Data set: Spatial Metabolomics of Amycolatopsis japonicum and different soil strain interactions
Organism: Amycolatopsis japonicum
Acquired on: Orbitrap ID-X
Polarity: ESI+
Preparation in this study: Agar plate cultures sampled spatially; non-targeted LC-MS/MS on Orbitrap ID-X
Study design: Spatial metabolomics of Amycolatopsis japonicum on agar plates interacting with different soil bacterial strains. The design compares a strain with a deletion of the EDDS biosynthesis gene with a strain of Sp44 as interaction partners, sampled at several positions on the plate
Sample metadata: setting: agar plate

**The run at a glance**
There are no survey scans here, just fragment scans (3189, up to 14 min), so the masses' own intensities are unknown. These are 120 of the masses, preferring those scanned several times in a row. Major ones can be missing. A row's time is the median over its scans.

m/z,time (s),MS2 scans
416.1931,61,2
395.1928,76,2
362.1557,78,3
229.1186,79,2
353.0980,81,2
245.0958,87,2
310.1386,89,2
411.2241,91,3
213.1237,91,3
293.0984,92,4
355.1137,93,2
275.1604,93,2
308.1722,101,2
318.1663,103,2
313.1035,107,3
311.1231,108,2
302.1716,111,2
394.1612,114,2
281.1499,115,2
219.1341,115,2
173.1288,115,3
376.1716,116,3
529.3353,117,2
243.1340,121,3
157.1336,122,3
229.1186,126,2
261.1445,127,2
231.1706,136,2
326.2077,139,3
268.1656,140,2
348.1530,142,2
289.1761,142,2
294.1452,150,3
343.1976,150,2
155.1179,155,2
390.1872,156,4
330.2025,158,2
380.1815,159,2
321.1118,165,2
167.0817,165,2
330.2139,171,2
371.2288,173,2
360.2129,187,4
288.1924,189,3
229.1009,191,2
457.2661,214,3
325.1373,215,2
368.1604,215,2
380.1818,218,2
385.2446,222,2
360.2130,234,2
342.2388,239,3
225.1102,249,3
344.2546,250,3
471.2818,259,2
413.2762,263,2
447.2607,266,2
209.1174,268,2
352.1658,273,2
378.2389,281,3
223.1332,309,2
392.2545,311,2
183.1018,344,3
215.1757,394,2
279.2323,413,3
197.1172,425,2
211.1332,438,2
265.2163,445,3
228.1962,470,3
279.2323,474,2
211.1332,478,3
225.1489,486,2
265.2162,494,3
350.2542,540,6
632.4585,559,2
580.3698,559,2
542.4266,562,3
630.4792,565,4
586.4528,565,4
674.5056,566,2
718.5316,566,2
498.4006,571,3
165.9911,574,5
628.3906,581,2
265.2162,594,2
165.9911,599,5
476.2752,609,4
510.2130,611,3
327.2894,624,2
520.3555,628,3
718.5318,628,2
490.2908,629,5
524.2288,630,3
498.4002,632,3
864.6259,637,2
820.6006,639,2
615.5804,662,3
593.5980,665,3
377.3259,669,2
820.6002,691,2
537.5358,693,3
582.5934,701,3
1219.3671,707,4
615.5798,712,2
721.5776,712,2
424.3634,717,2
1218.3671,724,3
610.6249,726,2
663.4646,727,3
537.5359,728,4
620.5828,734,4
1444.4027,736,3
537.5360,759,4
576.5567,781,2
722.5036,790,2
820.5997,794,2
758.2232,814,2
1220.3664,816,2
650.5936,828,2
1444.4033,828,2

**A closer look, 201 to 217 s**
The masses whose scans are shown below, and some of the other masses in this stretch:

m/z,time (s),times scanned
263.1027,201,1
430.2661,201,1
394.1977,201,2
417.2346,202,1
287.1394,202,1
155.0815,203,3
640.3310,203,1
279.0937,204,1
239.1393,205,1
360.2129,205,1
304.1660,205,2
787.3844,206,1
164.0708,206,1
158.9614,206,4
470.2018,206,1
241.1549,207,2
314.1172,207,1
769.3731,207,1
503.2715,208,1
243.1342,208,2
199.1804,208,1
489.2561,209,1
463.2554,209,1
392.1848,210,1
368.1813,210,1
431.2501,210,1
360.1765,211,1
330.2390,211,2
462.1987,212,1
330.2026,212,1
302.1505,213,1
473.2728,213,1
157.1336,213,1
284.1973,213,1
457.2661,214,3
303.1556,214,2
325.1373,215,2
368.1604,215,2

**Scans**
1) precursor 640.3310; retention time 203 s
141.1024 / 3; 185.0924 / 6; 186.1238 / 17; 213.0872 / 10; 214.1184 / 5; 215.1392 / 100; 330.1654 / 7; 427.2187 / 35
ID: Ion C28H46N7O10+, likely [M+H]+ of C28H45N7O10; structure open. Likely class: Peptidomimetics.
Possible structures for C28H45N7O10 [M+H]+ (probability): CC(C)C(NC(=O)C1CCCN1C(=O)C(CC(=O)O)NC(=O)C1CCCN1C(=O)C(NC(=O)C(N)CC(N)=O)C(C)C)C(=O)O (in silico), p=0.14 | not listed, p=0.86
Peak formulas, by exact mass: m/z 185.0924 C8H13N2O3+ | m/z 186.1238 C8H16N3O2+ | m/z 214.1184 C9H16N3O3+ | m/z 215.1392 C10H19N2O3+ | m/z 330.1654 C14H24N3O6+ | m/z 427.2187 C19H31N4O7+

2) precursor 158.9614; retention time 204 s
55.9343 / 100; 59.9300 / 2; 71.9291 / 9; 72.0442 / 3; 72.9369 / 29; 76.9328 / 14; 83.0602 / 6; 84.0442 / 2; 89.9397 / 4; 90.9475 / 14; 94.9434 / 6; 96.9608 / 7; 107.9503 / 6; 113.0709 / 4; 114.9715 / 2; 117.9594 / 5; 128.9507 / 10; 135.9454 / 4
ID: Likely salt cluster ion.

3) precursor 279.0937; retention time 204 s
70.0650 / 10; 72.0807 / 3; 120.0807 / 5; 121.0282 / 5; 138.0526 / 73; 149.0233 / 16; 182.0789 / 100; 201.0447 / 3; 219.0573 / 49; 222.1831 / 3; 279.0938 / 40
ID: Best ion formula, uncertain: C18H16OP+. A better scan would help confirm this. Some main peaks are unassigned, so the spectrum may be mixed.

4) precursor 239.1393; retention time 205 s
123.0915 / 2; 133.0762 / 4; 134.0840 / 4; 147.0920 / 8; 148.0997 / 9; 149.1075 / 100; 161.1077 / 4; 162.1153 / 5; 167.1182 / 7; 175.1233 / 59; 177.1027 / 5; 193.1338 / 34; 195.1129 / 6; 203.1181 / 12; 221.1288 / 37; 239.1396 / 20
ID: Ion C12H19N2O3+, likely [M+H]+ of C12H18N2O3; structure open.
Peak formulas, by exact mass: m/z 147.0920 C9H11N2+ (loss of C3H8O3) | m/z 149.1075 C9H13N2+ (loss of C3H6O3) | m/z 161.1077 C10H13N2+ (loss of C2H6O3) | m/z 167.1182 C9H15N2O+ (loss of C3H4O2) | m/z 175.1233 C11H15N2+ (loss of CH2O2 + H2O) | m/z 177.1027 C10H13N2O+ (loss of C2H6O2) | m/z 193.1338 C11H17N2O+ (loss of CH2O2) | m/z 195.1129 C10H15N2O2+ (loss of C2H4O) | m/z 203.1181 C12H15N2O+ (loss of 2 H2O) | m/z 221.1288 C12H17N2O2+ (loss of H2O) | m/z 239.1396 precursor

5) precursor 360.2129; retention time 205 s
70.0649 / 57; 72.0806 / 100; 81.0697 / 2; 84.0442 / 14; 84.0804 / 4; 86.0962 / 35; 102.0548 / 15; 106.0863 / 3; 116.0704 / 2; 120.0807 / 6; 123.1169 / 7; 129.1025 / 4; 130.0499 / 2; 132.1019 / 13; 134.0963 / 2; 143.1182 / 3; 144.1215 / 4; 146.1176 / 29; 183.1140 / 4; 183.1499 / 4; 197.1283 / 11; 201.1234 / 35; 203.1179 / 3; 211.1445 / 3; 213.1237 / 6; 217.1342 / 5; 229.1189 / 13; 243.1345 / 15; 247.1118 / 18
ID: Ion C16H30N3O6+, likely [M+H]+ of C16H29N3O6; structure open.
Possible structures for C16H29N3O6 [M+H]+ (probability): Val-Glu-Ile, CCC(C)C(NC(=O)C(CCC(=O)O)NC(=O)C(N)C(C)C)C(=O)O, p=0.07 | Glu-Val-Ile, CCC(C)C(NC(=O)C(NC(=O)C(N)CCC(=O)O)C(C)C)C(=O)O, p=0.03 | not listed, p=0.90
Peak formulas, by exact mass: m/z 70.0649 C4H8N+ | m/z 72.0806 C4H10N+ | m/z 84.0442 C4H6NO+ | m/z 84.0804 C5H10N+ | m/z 86.0962 C5H12N+ | m/z 102.0548 C4H8NO2+ | m/z 120.0807 C8H10N+ | m/z 123.1169 C9H15+ | m/z 129.1025 C6H13N2O+ | m/z 132.1019 C6H14NO2+ | m/z 146.1176 C7H16NO2+ | m/z 183.1499 C10H19N2O+ | m/z 197.1283 C10H17N2O2+ | m/z 201.1234 C9H17N2O3+ | m/z 213.1237 C10H17N2O3+ | m/z 217.1342 C13H17N2O+ | m/z 229.1189 C10H17N2O4+ | m/z 243.1345 C11H19N2O4+

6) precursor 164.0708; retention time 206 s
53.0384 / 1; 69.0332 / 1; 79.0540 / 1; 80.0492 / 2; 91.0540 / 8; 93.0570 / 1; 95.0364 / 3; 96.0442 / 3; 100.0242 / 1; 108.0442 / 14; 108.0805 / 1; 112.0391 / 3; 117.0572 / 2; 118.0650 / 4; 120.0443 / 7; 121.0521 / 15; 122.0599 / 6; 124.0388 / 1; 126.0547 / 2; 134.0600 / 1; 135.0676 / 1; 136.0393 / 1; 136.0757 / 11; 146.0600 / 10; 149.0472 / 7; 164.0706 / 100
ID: The ion is C9H10NO2+.
Peak formulas, by exact mass: m/z 69.0332 C4H5O+ (loss of C5H5NO) | m/z 80.0492 C5H6N+ (loss of C4H4O2) | m/z 91.0540 C7H7+ (loss of C2H3NO2) | m/z 95.0364 C5H5NO+• | m/z 96.0442 C5H6NO+ (loss of C4H4O) | m/z 108.0442 C6H6NO+ (loss of C3H4O) | m/z 108.0805 C7H10N+ (loss of C2O2) | m/z 112.0391 C5H6NO2+ (loss of C4H4) | m/z 117.0572 C8H7N+• | m/z 118.0650 C8H8N+ (loss of CH2O2) | m/z 120.0443 C7H6NO+ (loss of C2H4O) | m/z 121.0521 C7H7NO+• | m/z 122.0599 C7H8NO+ (loss of C2H2O) | m/z 126.0547 C6H8NO2+ (loss of C3H2) | m/z 134.0600 C8H8NO+ (loss of CH2O) | m/z 136.0393 C7H6NO2+ (loss of C2H4) | m/z 136.0757 C8H10NO+ (loss of CO) | m/z 146.0600 C9H8NO+ (loss of H2O) | m/z 149.0472 C8H7NO2+• | m/z 164.0706 precursor

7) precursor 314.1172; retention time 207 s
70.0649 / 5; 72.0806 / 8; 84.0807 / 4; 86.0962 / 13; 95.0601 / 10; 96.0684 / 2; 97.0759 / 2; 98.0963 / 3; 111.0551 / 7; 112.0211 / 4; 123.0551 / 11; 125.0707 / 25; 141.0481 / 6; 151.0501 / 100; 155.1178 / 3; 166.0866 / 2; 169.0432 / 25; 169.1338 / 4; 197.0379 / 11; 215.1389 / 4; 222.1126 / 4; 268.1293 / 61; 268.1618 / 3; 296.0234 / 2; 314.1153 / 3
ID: Best ion formula, uncertain: C13H20N3O4S+.
Peak formulas, by exact mass: m/z 70.0649 C4H8N+ | m/z 72.0806 C4H10N+ | m/z 84.0807 C5H10N+ | m/z 86.0962 C5H12N+ | m/z 95.0601 C5H7N2+ | m/z 111.0551 C5H7N2O+ | m/z 123.0551 C6H7N2O+ | m/z 125.0707 C6H9N2O+ | m/z 141.0481 C6H9N2S+ | m/z 151.0501 C7H7N2O2+ | m/z 169.0432 C7H9N2OS+ | m/z 169.1338 C9H17N2O+ | m/z 197.0379 C8H9N2O2S+ | m/z 268.1293 C12H18N3O4+ (loss of CH2S) | m/z 314.1153 precursor

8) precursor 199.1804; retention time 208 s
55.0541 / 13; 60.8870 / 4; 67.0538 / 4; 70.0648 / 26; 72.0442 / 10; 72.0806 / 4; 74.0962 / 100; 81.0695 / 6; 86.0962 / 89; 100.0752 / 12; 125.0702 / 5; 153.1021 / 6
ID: Best ion formula, uncertain: C11H23N2O+. May be an in-source fragment.
Peak formulas, by exact mass: m/z 55.0541 C4H7+ | m/z 70.0648 C4H8N+ | m/z 72.0442 C3H6NO+ | m/z 72.0806 C4H10N+ | m/z 74.0962 C4H12N+ | m/z 81.0695 C6H9+ | m/z 86.0962 C5H12N+ | m/z 100.0752 C5H10NO+ (loss of C6H13N)

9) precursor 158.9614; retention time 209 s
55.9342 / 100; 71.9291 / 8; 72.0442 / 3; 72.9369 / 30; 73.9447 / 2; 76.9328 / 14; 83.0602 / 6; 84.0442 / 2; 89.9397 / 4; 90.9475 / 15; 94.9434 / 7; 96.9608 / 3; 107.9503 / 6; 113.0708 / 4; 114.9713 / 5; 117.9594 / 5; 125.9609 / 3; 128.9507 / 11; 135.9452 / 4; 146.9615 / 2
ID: Likely salt cluster ion.

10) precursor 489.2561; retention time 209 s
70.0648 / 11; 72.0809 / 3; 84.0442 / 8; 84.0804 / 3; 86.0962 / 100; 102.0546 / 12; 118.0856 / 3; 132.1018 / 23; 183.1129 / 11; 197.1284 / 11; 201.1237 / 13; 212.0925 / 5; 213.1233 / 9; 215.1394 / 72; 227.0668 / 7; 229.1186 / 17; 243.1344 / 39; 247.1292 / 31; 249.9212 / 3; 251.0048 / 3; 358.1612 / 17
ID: Ion C21H37N4O9+, likely [M+H]+ of C21H36N4O9; structure open.
Peak formulas, by exact mass: m/z 70.0648 C4H8N+ | m/z 84.0442 C4H6NO+ | m/z 86.0962 C5H12N+ | m/z 102.0546 C4H8NO2+ | m/z 132.1018 C6H14NO2+ | m/z 183.1129 C9H15N2O2+ | m/z 197.1284 C10H17N2O2+ | m/z 201.1237 C9H17N2O3+ | m/z 212.0925 C10H14NO4+ | m/z 213.1233 C10H17N2O3+ | m/z 215.1394 C10H19N2O3+ | m/z 227.0668 C9H11N2O5+ | m/z 229.1186 C10H17N2O4+ | m/z 243.1344 C11H19N2O4+ | m/z 247.1292 C10H19N2O5+ | m/z 358.1612 C15H24N3O7+

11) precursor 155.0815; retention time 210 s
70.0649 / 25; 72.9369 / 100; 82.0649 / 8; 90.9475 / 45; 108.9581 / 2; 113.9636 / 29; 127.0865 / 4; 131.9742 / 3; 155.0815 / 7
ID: Best ion formula, uncertain: C7H11N2O2+. Some main peaks are unassigned, so the spectrum may be mixed.

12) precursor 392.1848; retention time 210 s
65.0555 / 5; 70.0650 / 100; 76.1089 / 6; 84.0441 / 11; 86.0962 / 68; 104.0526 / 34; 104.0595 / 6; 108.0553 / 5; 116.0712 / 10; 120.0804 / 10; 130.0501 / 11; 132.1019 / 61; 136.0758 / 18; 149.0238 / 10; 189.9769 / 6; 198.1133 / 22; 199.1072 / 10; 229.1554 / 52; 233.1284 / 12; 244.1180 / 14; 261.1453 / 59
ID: Small ions: 136.0758 C8H10NO+, 132.1019 C6H14NO2+, 130.0501 C5H8NO3+, 120.0804 C8H10N+, 108.0553 C5H6N3+, 86.0962 C5H12N+, 84.0441 C4H6NO+, 70.0650 C4H8N+. Possible markers: 136.0758 (tyrosine immonium), 86.0962 (leucine or isoleucine immonium), 70.0650 (proline immonium).

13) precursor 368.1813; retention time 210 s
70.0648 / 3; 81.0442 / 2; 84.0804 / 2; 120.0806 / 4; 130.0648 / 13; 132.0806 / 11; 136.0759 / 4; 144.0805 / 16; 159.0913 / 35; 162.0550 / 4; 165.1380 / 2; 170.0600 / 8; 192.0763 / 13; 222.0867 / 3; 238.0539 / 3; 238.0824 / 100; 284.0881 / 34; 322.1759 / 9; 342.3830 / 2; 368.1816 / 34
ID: Best ion formula, uncertain: C17H26N3O6+.
Peak formulas, by exact mass: m/z 120.0806 C8H10N+ | m/z 130.0648 C9H8N+ | m/z 132.0806 C9H10N+ | m/z 136.0759 C8H10NO+ | m/z 144.0805 C10H10N+ | m/z 159.0913 C10H11N2+ | m/z 162.0550 C9H8NO2+ | m/z 170.0600 C11H8NO+ | m/z 192.0763 C9H10N3O2+ | m/z 238.0824 C10H12N3O4+ | m/z 284.0881 C11H14N3O6+ (loss of C6H12) | m/z 322.1759 C16H24N3O4+ (loss of CH2O2) | m/z 368.1816 precursor

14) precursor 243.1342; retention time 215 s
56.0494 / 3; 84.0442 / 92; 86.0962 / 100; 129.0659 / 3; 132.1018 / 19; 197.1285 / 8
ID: The ion is C11H19N2O4+. Likely class: Carboxylic acids and derivatives. May be an in-source fragment.
Peak formulas, by exact mass: m/z 84.0442 C4H6NO+ | m/z 86.0962 C5H12N+ | m/z 132.1018 C6H14NO2+ | m/z 197.1285 C10H17N2O2+ (loss of CH2O2)

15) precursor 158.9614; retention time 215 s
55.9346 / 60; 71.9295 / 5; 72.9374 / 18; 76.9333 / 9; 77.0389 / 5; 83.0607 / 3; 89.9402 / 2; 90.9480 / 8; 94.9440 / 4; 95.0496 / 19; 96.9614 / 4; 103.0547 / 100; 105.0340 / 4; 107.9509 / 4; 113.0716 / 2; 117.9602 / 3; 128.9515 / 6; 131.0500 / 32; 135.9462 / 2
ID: Likely salt cluster ion. A better scan would help confirm this.

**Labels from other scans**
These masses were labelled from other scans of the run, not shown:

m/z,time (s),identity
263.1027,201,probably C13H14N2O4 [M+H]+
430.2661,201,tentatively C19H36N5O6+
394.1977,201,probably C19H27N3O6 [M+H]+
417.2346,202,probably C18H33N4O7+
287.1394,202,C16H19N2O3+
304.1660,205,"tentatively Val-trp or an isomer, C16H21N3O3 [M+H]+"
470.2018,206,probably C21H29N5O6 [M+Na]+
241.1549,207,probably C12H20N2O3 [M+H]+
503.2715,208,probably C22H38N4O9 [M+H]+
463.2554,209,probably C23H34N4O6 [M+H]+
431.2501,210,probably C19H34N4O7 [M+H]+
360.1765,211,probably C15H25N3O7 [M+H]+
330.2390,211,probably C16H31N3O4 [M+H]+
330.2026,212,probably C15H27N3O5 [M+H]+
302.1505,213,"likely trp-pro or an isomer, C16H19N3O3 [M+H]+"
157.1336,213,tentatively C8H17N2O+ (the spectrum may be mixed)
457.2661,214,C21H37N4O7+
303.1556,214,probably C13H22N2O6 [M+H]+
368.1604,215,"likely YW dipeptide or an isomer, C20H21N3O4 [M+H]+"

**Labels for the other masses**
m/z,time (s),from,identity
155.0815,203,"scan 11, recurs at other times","tentatively C7H11N2O2+ (the spectrum may be mixed) (perhaps background, or a peak's tail)"
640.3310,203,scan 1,probably C28H45N7O10 [M+H]+
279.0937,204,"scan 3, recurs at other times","tentatively C18H16OP+ (the spectrum may be mixed) (perhaps background, or a peak's tail)"
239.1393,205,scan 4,probably C12H18N2O3 [M+H]+
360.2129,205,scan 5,probably C16H29N3O6 [M+H]+
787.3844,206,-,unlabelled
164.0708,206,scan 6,C9H10NO2+
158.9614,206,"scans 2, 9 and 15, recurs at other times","probably a salt cluster ion (perhaps background, or a peak's tail)"
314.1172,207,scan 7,tentatively C13H20N3O4S+
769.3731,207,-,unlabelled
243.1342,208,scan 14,C11H19N2O4+
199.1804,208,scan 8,tentatively C11H23N2O+
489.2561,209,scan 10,probably C21H36N4O9 [M+H]+
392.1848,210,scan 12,unlabelled
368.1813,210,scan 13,tentatively C17H26N3O6+
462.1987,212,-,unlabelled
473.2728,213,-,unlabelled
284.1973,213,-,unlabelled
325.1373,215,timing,probably [M+Na]+ of the molecule that gives 303.1556 (C13H22N2O6)

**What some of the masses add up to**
- At 214 s, 2 masses probably come from one molecule, C13H22N2O6: 303.1556 [M+H]+ and 325.1373 [M+Na]+.